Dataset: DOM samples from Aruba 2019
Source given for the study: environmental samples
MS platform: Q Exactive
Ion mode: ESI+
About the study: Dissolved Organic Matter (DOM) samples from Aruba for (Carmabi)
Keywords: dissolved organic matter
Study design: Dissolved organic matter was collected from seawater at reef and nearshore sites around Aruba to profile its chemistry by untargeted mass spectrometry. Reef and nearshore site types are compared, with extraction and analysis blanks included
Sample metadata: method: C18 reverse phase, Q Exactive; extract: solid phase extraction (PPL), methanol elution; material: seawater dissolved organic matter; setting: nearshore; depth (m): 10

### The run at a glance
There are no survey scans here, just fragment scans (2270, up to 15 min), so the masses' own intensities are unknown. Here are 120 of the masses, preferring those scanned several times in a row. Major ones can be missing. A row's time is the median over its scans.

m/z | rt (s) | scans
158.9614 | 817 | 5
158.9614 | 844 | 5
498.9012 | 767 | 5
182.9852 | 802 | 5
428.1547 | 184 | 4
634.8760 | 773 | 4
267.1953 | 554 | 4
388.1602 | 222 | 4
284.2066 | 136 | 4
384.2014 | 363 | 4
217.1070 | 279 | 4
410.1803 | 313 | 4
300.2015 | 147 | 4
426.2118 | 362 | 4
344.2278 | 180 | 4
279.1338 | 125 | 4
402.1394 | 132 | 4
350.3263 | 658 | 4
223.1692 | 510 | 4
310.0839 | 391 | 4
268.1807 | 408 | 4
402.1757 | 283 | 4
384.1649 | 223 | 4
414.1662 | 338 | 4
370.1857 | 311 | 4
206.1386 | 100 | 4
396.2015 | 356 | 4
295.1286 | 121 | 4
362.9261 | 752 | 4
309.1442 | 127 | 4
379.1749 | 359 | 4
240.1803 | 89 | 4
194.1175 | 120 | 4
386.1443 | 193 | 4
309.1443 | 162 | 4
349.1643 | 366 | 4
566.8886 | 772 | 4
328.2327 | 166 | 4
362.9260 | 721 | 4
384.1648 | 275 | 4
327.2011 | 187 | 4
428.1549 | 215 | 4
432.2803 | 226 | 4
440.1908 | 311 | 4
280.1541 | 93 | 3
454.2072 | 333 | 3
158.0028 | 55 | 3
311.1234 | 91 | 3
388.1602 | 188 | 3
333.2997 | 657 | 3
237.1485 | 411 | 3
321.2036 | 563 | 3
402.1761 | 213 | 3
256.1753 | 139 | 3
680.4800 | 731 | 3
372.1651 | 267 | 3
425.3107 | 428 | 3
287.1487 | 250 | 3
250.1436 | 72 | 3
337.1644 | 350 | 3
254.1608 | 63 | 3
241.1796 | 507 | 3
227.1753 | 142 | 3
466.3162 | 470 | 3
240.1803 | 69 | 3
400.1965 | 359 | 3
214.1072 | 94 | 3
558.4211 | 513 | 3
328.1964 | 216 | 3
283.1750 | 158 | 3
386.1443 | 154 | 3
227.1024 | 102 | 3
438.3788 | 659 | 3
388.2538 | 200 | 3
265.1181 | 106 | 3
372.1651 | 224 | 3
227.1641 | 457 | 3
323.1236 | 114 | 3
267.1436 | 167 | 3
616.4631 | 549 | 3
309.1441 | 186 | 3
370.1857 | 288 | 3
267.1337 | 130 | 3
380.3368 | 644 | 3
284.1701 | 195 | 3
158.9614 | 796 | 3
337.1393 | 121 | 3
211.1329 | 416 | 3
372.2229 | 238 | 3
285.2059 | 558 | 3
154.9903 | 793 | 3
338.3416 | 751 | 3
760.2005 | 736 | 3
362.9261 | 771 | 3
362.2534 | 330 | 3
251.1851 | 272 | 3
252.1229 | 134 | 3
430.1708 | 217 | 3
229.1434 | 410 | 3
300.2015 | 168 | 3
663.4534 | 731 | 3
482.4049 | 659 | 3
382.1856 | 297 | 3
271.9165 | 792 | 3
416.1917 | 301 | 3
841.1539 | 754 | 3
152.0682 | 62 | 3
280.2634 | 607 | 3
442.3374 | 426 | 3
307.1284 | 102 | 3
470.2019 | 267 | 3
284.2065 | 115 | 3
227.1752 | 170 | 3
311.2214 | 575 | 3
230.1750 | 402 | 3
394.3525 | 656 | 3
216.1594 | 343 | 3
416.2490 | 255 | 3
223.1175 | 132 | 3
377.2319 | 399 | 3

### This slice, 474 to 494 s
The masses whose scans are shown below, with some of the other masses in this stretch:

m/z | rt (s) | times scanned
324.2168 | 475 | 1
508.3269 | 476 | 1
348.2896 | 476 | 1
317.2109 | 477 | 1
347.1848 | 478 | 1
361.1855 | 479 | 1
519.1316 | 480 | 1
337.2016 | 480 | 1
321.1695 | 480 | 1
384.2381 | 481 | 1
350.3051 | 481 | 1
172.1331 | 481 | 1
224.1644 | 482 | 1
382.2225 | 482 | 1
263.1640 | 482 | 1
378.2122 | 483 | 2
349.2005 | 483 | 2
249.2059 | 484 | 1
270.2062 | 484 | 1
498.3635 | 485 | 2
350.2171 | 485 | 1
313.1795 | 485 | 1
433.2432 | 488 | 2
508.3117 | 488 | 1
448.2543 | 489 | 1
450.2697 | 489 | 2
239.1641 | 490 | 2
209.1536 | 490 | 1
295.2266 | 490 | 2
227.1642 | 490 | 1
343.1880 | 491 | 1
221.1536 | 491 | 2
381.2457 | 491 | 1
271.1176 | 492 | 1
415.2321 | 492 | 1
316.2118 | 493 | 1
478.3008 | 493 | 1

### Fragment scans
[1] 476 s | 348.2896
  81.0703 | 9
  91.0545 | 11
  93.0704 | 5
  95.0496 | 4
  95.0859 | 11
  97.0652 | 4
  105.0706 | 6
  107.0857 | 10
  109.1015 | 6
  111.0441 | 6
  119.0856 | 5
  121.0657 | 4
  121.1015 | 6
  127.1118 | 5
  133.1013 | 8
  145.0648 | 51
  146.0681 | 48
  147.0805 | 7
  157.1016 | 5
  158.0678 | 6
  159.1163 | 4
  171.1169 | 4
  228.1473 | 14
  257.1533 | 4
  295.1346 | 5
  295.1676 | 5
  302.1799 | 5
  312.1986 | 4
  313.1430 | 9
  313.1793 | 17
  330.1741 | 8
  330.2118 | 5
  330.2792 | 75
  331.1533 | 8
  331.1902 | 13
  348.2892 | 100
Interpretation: The ion is C22H38NO2+.
Fragment ions:
81.0703 C6H9+
91.0545 C7H7+
93.0704 C7H9+
95.0496 C6H7O+
95.0859 C7H11+
97.0652 C6H9O+
105.0706 C8H9+
107.0857 C8H11+
109.1015 C8H13+
111.0441 C6H7O2+
119.0856 C9H11+
121.0657 C8H9O+
121.1015 C9H13+
127.1118 C8H15O+
133.1013 C10H13+
145.0648 C10H9O+
147.0805 C10H11O+
157.1016 C12H13+
159.1163 C12H15+ loss of C10H23NO2
171.1169 C13H15+
330.2792 C22H36NO+ loss of H2O
348.2892 C22H38NO2+ (precursor)

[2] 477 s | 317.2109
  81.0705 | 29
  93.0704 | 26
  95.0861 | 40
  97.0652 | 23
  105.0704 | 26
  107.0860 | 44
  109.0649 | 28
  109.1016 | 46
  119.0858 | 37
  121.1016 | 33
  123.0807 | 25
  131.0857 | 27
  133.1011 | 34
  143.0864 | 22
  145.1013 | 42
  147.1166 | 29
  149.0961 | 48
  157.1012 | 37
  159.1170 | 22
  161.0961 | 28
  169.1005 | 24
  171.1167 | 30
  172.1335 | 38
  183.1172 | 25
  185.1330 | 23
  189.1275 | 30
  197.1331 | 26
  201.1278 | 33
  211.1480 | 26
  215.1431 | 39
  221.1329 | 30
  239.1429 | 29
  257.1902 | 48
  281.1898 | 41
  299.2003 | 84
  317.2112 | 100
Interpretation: The ion is C20H29O3+.
Fragment ions:
81.0705 C6H9+
93.0704 C7H9+
95.0861 C7H11+
97.0652 C6H9O+
105.0704 C8H9+
107.0860 C8H11+
109.0649 C7H9O+
109.1016 C8H13+
119.0858 C9H11+ loss of C11H18O3
121.1016 C9H13+ loss of C11H16O3
123.0807 C8H11O+ loss of C12H18O2
131.0857 C10H11+ loss of C10H18O3
133.1011 C10H13+ loss of C10H16O3
143.0864 C11H11+ loss of C9H18O3
145.1013 C11H13+ loss of C9H16O3
147.1166 C11H15+ loss of C9H14O3
149.0961 C10H13O+ loss of C10H16O2
157.1012 C12H13+ loss of C8H16O3
159.1170 C12H15+ loss of C8H14O3
161.0961 C11H13O+ loss of C9H16O2
171.1167 C13H15+ loss of C7H14O3
183.1172 C14H15+ loss of C6H14O3
185.1330 C14H17+ loss of C6H12O3
189.1275 C13H17O+ loss of C7H12O2
197.1331 C15H17+ loss of C5H12O3
201.1278 C14H17O+ loss of C6H12O2
211.1480 C16H19+ loss of C4H10O3
215.1431 C15H19O+ loss of C5H10O2
221.1329 C17H17+
239.1429 C17H19O+
257.1902 C18H25O+ loss of C2H4O2
281.1898 C20H25O+ loss of 2 H2O
299.2003 C20H27O2+ loss of H2O
317.2112 C20H29O3+ (precursor)

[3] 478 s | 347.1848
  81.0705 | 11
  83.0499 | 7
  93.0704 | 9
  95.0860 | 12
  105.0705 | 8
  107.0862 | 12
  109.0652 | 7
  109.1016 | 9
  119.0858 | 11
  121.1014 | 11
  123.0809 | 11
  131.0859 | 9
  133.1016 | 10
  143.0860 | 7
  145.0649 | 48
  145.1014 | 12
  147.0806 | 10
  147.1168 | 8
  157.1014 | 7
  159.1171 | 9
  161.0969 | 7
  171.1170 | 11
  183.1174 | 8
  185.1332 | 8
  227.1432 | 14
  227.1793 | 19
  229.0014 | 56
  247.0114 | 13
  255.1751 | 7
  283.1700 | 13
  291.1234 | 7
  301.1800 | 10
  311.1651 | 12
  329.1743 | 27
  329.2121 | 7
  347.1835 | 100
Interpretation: Mass differences fit H2O to 329.1743, 2 H2O to 311.1651, CH2O2 to 301.1800, CH2O2 + H2O to 283.1700. Fragments with one fitting formula: 171.1170 C13H15+, 159.1171 C12H15+, 157.1014 C12H13+, 147.1168 C11H15+, 145.1014 C11H13+, 143.0860 C11H11+, 133.1016 C10H13+, 131.0859 C10H11+, 123.0809 C8H11O+, 121.1014 C9H13+, 119.0858 C9H11+, 109.1016 C8H13+, 109.0652 C7H9O+, 107.0862 C8H11+, 105.0705 C8H9+, 95.0860 C7H11+, 93.0704 C7H9+. Formula: undetermined. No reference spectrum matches.

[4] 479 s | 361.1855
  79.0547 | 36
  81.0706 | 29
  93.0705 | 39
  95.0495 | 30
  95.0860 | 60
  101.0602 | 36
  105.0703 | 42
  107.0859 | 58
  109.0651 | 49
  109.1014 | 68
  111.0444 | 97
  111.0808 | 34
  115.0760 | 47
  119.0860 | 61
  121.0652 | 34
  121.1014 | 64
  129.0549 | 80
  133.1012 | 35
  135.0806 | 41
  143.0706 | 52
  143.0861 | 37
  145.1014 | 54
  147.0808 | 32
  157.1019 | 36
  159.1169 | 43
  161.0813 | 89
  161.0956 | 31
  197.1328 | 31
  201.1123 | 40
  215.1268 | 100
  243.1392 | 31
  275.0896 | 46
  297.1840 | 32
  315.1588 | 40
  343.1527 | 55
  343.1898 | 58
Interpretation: Ion C17H29O8+, likely [M+H]+ of C17H28O8; structure open.
Fragment ions:
79.0547 C6H7+
81.0706 C6H9+
93.0705 C7H9+
95.0495 C6H7O+
95.0860 C7H11+
101.0602 C5H9O2+
105.0703 C8H9+
107.0859 C8H11+
109.0651 C7H9O+
109.1014 C8H13+
111.0444 C6H7O2+
111.0808 C7H11O+
115.0760 C6H11O2+
119.0860 C9H11+
121.0652 C8H9O+
121.1014 C9H13+
129.0549 C6H9O3+
133.1012 C10H13+
135.0806 C9H11O+
143.0706 C7H11O3+
143.0861 C11H11+
145.1014 C11H13+
147.0808 C10H11O+
157.1019 C12H13+
159.1169 C12H15+
161.0813 C7H13O4+
161.0956 C11H13O+
197.1328 C15H17+
201.1123 C10H17O4+ loss of C7H12O4
243.1392 C16H19O2+

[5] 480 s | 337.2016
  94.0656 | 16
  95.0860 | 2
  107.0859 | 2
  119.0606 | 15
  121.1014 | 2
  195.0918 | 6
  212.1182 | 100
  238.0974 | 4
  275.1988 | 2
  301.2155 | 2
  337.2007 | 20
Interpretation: Ion C20H25N4O+, likely [M+H]+ of C20H24N4O; structure open.
Candidates for C20H24N4O [M+H]+, with the chance of each:
O=C(NC(=Nc1ccccc1)Nc1ccccc1)NC1CCCCC1 (in silico): 0.19
something else: 0.81
Fragment ions:
94.0656 C6H8N+
119.0606 C7H7N2+
195.0918 C13H11N2+ loss of C7H14N2O
212.1182 C13H14N3+ loss of C7H11NO
238.0974 C14H12N3O+ loss of C6H13N
337.2007 C20H25N4O+ (precursor)

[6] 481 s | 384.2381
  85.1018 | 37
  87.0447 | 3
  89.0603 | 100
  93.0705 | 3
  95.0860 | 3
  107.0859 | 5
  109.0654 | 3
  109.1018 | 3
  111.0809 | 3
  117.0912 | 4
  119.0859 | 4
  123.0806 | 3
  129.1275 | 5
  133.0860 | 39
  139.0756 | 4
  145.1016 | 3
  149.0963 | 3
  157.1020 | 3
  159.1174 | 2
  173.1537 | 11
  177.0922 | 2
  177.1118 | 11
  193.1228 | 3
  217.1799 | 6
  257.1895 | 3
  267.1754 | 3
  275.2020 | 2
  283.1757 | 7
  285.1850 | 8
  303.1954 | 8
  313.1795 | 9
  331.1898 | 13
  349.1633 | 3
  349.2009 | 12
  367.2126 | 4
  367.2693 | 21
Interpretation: Ion C20H34NO6+, likely [M+NH4]+ of C20H30O6; structure open.
Fragment ions:
85.1018 C6H13+
89.0603 C4H9O2+
107.0859 C8H11+
129.1275 C8H17O+
133.0860 C6H13O3+
139.0756 C8H11O2+
173.1537 C10H21O2+
177.1118 C8H17O4+
217.1799 C12H25O3+ loss of C8H9NO3
285.1850 C19H25O2+
303.1954 C19H27O3+
313.1795 C20H25O3+
349.2009 C20H29O5+ loss of H2O + NH3
367.2126 C20H31O6+ loss of NH3

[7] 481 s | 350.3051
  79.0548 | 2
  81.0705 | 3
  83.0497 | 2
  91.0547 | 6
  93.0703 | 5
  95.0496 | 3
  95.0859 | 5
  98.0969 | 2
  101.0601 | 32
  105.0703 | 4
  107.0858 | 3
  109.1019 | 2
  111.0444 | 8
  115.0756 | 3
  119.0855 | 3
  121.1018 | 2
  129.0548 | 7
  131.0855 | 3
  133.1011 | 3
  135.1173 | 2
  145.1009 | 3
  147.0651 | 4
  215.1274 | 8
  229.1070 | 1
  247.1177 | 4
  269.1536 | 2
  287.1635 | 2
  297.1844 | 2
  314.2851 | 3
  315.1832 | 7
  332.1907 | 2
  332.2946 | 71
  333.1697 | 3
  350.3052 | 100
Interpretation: Ion C22H40NO2+, likely [M+H]+ of C22H39NO2; structure open.
Fragment ions:
81.0705 C6H9+
91.0547 C7H7+
93.0703 C7H9+
95.0859 C7H11+
101.0601 C5H9O2+
105.0703 C8H9+
107.0858 C8H11+
111.0444 C6H7O2+
115.0756 C6H11O2+
119.0855 C9H11+
133.1011 C10H13+
332.2946 C22H38NO+ loss of H2O
350.3052 C22H40NO2+ (precursor)

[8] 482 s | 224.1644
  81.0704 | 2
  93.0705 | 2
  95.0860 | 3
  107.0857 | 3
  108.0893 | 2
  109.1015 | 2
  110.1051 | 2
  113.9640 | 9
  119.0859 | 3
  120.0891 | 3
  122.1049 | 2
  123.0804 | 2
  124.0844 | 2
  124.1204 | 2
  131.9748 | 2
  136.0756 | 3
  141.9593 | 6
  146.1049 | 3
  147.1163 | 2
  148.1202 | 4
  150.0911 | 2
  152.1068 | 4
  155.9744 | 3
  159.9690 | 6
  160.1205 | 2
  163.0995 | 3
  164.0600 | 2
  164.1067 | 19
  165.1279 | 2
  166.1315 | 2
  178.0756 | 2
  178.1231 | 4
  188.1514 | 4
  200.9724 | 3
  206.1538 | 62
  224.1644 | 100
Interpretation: Ion C13H22NO2+, likely [M+H]+ of C13H21NO2; structure open.
Fragment ions:
95.0860 C7H11+ loss of C6H11NO2
107.0857 C8H11+ loss of C5H11NO2
119.0859 C9H11+ loss of C4H11NO2
136.0756 C8H10NO+ loss of C5H12O
152.1068 C9H14NO+ loss of C4H8O
164.1067 C10H14NO+ loss of C3H8O
178.1231 C11H16NO+ loss of C2H6O
206.1538 C13H20NO+ loss of H2O
224.1644 C13H22NO2+ (precursor)

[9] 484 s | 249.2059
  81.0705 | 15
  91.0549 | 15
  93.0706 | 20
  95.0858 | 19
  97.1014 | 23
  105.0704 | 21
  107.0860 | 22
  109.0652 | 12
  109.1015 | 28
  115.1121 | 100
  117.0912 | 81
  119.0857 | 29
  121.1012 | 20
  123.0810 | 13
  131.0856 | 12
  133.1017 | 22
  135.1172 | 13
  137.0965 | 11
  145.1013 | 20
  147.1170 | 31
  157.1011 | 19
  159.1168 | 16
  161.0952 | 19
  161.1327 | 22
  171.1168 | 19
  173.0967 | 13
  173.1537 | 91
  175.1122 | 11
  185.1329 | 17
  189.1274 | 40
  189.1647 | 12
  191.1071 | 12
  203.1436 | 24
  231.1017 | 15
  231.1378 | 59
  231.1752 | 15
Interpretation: Ion C13H29O4+, likely [M+H]+ of C13H28O4; structure open. Likely class: Organooxygen compounds.
Fragment ions:
81.0705 C6H9+
91.0549 C7H7+
93.0706 C7H9+
95.0858 C7H11+
97.1014 C7H13+
105.0704 C8H9+
107.0860 C8H11+
109.0652 C7H9O+
109.1015 C8H13+
115.1121 C7H15O+ loss of C6H14O3
117.0912 C6H13O2+ loss of C7H16O2
119.0857 C9H11+
121.1012 C9H13+
123.0810 C8H11O+
133.1017 C10H13+
135.1172 C10H15+
147.1170 C11H15+
161.1327 C12H17+
173.1537 C10H21O2+ loss of C3H8O2

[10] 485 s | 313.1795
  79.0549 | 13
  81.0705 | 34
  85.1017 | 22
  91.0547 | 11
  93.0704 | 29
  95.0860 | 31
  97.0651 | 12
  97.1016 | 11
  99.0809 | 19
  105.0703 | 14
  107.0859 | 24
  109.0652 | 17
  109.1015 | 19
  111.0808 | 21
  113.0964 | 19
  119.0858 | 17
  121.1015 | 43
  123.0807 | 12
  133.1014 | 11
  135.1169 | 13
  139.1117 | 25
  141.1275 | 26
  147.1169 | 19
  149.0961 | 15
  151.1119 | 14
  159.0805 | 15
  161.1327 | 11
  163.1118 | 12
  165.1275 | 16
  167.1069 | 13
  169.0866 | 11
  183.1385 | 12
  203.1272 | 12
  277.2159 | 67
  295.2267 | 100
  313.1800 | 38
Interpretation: Ion formula probably C20H25O3+.
Fragment ions:
79.0549 C6H7+
81.0705 C6H9+
85.1017 C6H13+
91.0547 C7H7+
93.0704 C7H9+
95.0860 C7H11+
97.0651 C6H9O+
97.1016 C7H13+
99.0809 C6H11O+
105.0703 C8H9+
107.0859 C8H11+
109.0652 C7H9O+
109.1015 C8H13+
111.0808 C7H11O+
113.0964 C7H13O+
119.0858 C9H11+ loss of C11H14O3
121.1015 C9H13+ loss of C11H12O3
123.0807 C8H11O+ loss of C12H14O2
133.1014 C10H13+ loss of C10H12O3
135.1169 C10H15+ loss of C10H10O3
139.1117 C9H15O+ loss of C11H10O2
141.1275 C9H17O+ loss of C11H8O2
147.1169 C11H15+ loss of C9H10O3
149.0961 C10H13O+ loss of C10H12O2
151.1119 C10H15O+ loss of C10H10O2
159.0805 C11H11O+ loss of C9H14O2
161.1327 C12H17+ loss of C8H8O3
163.1118 C11H15O+ loss of C9H10O2
165.1275 C11H17O+ loss of C9H8O2
167.1069 C10H15O2+ loss of C10H10O
169.0866 C9H13O3+ loss of C11H12
183.1385 C11H19O2+ loss of C9H6O
313.1800 C20H25O3+ (precursor)

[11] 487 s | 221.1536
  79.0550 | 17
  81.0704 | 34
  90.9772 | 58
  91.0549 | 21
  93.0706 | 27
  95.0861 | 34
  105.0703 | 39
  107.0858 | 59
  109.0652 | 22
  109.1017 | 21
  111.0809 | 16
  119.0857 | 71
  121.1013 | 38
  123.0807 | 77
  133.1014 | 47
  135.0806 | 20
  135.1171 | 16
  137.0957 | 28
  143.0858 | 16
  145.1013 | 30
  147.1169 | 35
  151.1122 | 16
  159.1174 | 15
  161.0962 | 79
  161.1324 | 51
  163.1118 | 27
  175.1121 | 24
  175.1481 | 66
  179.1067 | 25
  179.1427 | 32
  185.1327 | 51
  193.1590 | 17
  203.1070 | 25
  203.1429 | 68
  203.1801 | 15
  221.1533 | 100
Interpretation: The ion is C14H21O2+.
Fragment ions:
79.0550 C6H7+ loss of C8H14O2
81.0704 C6H9+ loss of C8H12O2
91.0549 C7H7+ loss of C7H14O2
93.0706 C7H9+ loss of C7H12O2
95.0861 C7H11+ loss of C7H10O2
105.0703 C8H9+ loss of C6H12O2
107.0858 C8H11+ loss of C6H10O2
109.0652 C7H9O+ loss of C7H12O
109.1017 C8H13+ loss of C6H8O2
111.0809 C7H11O+ loss of C7H10O
119.0857 C9H11+ loss of C5H10O2
121.1013 C9H13+ loss of C5H8O2
123.0807 C8H11O+ loss of C6H10O
133.1014 C10H13+ loss of C4H8O2
135.0806 C9H11O+ loss of C5H10O
135.1171 C10H15+ loss of C4H6O2
137.0957 C9H13O+ loss of C5H8O
143.0858 C11H11+
145.1013 C11H13+ loss of C3H8O2
147.1169 C11H15+ loss of C3H6O2
151.1122 C10H15O+ loss of C4H6O
159.1174 C12H15+ loss of C2H6O2
161.0962 C11H13O+ loss of C3H8O
161.1324 C12H17+ loss of C2H4O2
163.1118 C11H15O+ loss of C3H6O
175.1121 C12H15O+ loss of C2H6O
175.1481 C13H19+ loss of CH2O2
179.1067 C11H15O2+ loss of C3H6
179.1427 C12H19O+ loss of C2H2O
185.1327 C14H17+ loss of 2 H2O
193.1590 C13H21O+ loss of CO
203.1429 C14H19O+ loss of H2O
221.1533 C14H21O2+ (precursor)

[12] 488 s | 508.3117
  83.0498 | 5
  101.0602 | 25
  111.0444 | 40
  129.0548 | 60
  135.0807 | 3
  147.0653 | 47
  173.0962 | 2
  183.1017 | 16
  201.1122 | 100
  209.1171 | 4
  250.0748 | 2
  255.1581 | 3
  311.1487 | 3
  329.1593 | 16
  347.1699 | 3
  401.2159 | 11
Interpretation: [M+NH4]+ of C24H42O10, probably O=C(CCCCC(=O)OCCCCOC(=O)CCCCC(=O)OCCCCO)OCCCCO. Likely class: Carboxylic acids and derivatives.
Candidates for C24H42O10 [M+NH4]+, with the chance of each:
O=C(CCCCC(=O)OCCCCOC(=O)CCCCC(=O)OCCCCO)OCCCCO: 0.78
something else: 0.22
Fragment ions:
83.0498 C5H7O+
101.0602 C5H9O2+
111.0444 C6H7O2+
129.0548 C6H9O3+
147.0653 C6H11O4+
183.1017 C10H15O3+
201.1122 C10H17O4+
209.1171 C12H17O3+

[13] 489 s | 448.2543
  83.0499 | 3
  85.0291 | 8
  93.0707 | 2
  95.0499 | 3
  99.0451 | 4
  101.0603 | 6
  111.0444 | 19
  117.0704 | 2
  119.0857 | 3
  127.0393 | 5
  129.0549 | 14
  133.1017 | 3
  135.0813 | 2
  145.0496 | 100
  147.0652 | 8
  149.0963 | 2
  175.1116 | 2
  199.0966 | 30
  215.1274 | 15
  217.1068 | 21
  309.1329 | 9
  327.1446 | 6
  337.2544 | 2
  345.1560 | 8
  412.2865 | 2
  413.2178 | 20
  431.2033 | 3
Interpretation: Ion C21H38NO9+, likely [M+NH4]+ of C21H34O9; structure open.
Fragment ions:
85.0291 C4H5O2+
101.0603 C5H9O2+
111.0444 C6H7O2+
127.0393 C6H7O3+
129.0549 C6H9O3+
145.0496 C6H9O4+
147.0652 C6H11O4+
199.0966 C10H15O4+
215.1274 C11H19O4+
217.1068 C10H17O5+
345.1560 C16H25O8+ loss of C5H13NO
413.2178 C21H33O8+ loss of H2O + NH3

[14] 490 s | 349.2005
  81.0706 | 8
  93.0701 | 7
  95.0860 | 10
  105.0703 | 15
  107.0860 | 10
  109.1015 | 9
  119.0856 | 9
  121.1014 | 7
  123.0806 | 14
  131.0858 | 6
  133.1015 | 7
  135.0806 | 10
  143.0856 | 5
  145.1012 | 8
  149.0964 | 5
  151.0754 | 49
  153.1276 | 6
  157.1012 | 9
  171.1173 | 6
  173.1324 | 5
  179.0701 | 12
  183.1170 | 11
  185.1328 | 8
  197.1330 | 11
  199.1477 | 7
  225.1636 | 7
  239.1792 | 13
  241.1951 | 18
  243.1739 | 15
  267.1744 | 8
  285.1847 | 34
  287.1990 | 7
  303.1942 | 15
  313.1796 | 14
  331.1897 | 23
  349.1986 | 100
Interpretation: Mass differences fit H2O to 331.1897, 2 H2O to 313.1796, CH2O2 + H2O to 285.1847. Fragments with one fitting formula: 173.1324 C13H17+, 171.1173 C13H15+, 157.1012 C12H13+, 153.1276 C10H17O+, 149.0964 C10H13O+, 145.1012 C11H13+, 143.0856 C11H11+, 135.0806 C9H11O+, 133.1015 C10H13+, 131.0858 C10H11+, 123.0806 C8H11O+, 121.1014 C9H13+, 119.0856 C9H11+, 109.1015 C8H13+, 107.0860 C8H11+, 105.0703 C8H9+, 95.0860 C7H11+, 93.0701 C7H9+. Formula: undetermined. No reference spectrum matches.

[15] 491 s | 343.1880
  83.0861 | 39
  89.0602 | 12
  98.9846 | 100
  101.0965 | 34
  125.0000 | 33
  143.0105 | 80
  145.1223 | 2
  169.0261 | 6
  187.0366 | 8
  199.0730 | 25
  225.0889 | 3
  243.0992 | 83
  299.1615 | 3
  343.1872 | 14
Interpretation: [M+H]+ of C14H31O7P; best candidate, uncertain: bis(2-butoxyethyl) 2-hydroxyethyl phosphate, CCCCOCCOP(=O)(OCCO)OCCOCCCC. Likely class: Organic phosphoric acids and derivatives.
Candidates for C14H31O7P [M+H]+, with the chance of each:
bis(2-butoxyethyl) 2-hydroxyethyl phosphate, CCCCOCCOP(=O)(OCCO)OCCOCCCC: 0.63
CCCCOCCOCCOP(=O)(O)OCCOCCCC (in silico): 0.05
something else: 0.32
Fragment ions:
83.0861 C6H11+
89.0602 C4H9O2+
98.9846 H4O4P+
101.0965 C6H13O+
125.0000 C2H6O4P+
143.0105 C2H8O5P+
169.0261 C4H10O5P+ loss of C10H22O2
187.0366 C4H12O6P+ loss of C10H20O
199.0730 C6H16O5P+ loss of C8H16O2
243.0992 C8H20O6P+ loss of C6H12O
343.1872 C14H32O7P+ (precursor)

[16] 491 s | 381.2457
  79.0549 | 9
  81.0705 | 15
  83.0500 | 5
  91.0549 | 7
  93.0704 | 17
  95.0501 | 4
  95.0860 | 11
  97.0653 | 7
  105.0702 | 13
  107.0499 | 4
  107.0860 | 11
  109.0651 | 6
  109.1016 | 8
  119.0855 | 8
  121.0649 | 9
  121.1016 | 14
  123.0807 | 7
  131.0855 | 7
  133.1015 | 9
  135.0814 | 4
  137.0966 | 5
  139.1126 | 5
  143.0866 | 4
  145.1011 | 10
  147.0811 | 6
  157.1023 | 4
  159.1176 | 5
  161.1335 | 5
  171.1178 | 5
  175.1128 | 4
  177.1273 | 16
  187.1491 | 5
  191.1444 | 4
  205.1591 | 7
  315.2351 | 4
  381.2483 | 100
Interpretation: Fragments with one fitting formula: 159.1176 C12H15+, 145.1011 C11H13+, 137.0966 C9H13O+, 133.1015 C10H13+, 131.0855 C10H11+, 123.0807 C8H11O+, 121.1016 C9H13+, 121.0649 C8H9O+, 119.0855 C9H11+, 109.1016 C8H13+, 109.0651 C7H9O+, 107.0860 C8H11+, 105.0702 C8H9+, 97.0653 C6H9O+, 95.0860 C7H11+, 93.0704 C7H9+. Formula: undetermined. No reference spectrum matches.

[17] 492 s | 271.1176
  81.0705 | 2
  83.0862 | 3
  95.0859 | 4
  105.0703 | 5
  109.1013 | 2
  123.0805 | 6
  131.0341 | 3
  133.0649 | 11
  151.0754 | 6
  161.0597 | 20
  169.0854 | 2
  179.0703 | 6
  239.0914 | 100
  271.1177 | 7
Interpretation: Ion C13H19O6+, likely [M+H]+ of C13H18O6; structure open.
Fragment ions:
105.0703 C8H9+ loss of C5H10O6
123.0805 C8H11O+ loss of C5H8O5
133.0649 C9H9O+ loss of C4H10O5
151.0754 C9H11O2+ loss of C4H8O4
161.0597 C10H9O2+
179.0703 C10H11O3+ loss of C3H8O3
239.0914 C12H15O5+ loss of CH4O
271.1177 C13H19O6+ (precursor)

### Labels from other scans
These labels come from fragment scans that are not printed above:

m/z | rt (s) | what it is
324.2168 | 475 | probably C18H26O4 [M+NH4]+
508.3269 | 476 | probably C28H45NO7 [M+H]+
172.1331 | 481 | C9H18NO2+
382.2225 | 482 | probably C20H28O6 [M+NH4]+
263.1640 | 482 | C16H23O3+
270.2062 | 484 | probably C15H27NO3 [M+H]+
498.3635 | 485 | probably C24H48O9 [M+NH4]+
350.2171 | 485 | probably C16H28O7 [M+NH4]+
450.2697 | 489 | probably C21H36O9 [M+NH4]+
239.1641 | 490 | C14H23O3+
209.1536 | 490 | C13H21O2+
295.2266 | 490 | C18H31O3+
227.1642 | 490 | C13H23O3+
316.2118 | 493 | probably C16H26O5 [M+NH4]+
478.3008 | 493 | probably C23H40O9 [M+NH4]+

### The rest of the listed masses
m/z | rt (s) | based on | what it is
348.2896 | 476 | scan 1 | C22H38NO2+
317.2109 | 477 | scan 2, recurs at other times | C20H29O3+ (perhaps background, or a peak's tail)
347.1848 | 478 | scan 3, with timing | probably [M+H-H2O]+ of the molecule that gives 382.2225 (C20H28O6)
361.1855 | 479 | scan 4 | probably C17H28O8 [M+H]+
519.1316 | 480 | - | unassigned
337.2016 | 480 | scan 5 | probably C20H24N4O [M+H]+
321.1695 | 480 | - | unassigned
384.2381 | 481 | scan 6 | probably C20H30O6 [M+NH4]+
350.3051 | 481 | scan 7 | probably C22H39NO2 [M+H]+
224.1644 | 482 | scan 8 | probably C13H21NO2 [M+H]+
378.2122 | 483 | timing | probably [M+NH4]+ of the molecule that gives 361.1855 (C17H28O8)
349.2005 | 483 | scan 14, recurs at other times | unassigned (perhaps background, or a peak's tail)
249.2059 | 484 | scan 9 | probably C13H28O4 [M+H]+
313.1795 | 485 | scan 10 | tentatively C20H25O3+
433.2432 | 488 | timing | probably [M+H]+ of the molecule that gives 450.2697 (C21H36O9)
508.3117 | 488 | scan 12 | likely O=C(CCCCC(=O)OCCCCOC(=O)CCCCC(=O)OCCCCO)OCCCCO, C24H42O10 [M+NH4]+, usually a lab contaminant
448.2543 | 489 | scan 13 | probably C21H34O9 [M+NH4]+
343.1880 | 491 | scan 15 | tentatively bis(2-butoxyethyl) 2-hydroxyethyl phosphate, C14H31O7P [M+H]+, usually a lab contaminant
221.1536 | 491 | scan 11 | C14H21O2+
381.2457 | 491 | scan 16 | unassigned
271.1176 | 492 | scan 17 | probably C13H18O6 [M+H]+
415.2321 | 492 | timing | probably [M+H-H2O]+ of the molecule that gives 450.2697 (C21H36O9)

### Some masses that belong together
- At 479 s, 2 masses probably come from one molecule, C17H28O8: 361.1855 [M+H]+ and 378.2122 [M+NH4]+.
- At 482 s, 2 masses probably come from one molecule, C20H28O6: 382.2225 [M+NH4]+ and 347.1848 [M+H-H2O]+.
- At 489 s, 3 masses probably come from one molecule, C21H36O9: 450.2697 [M+NH4]+, 433.2432 [M+H]+ and 415.2321 [M+H-H2O]+.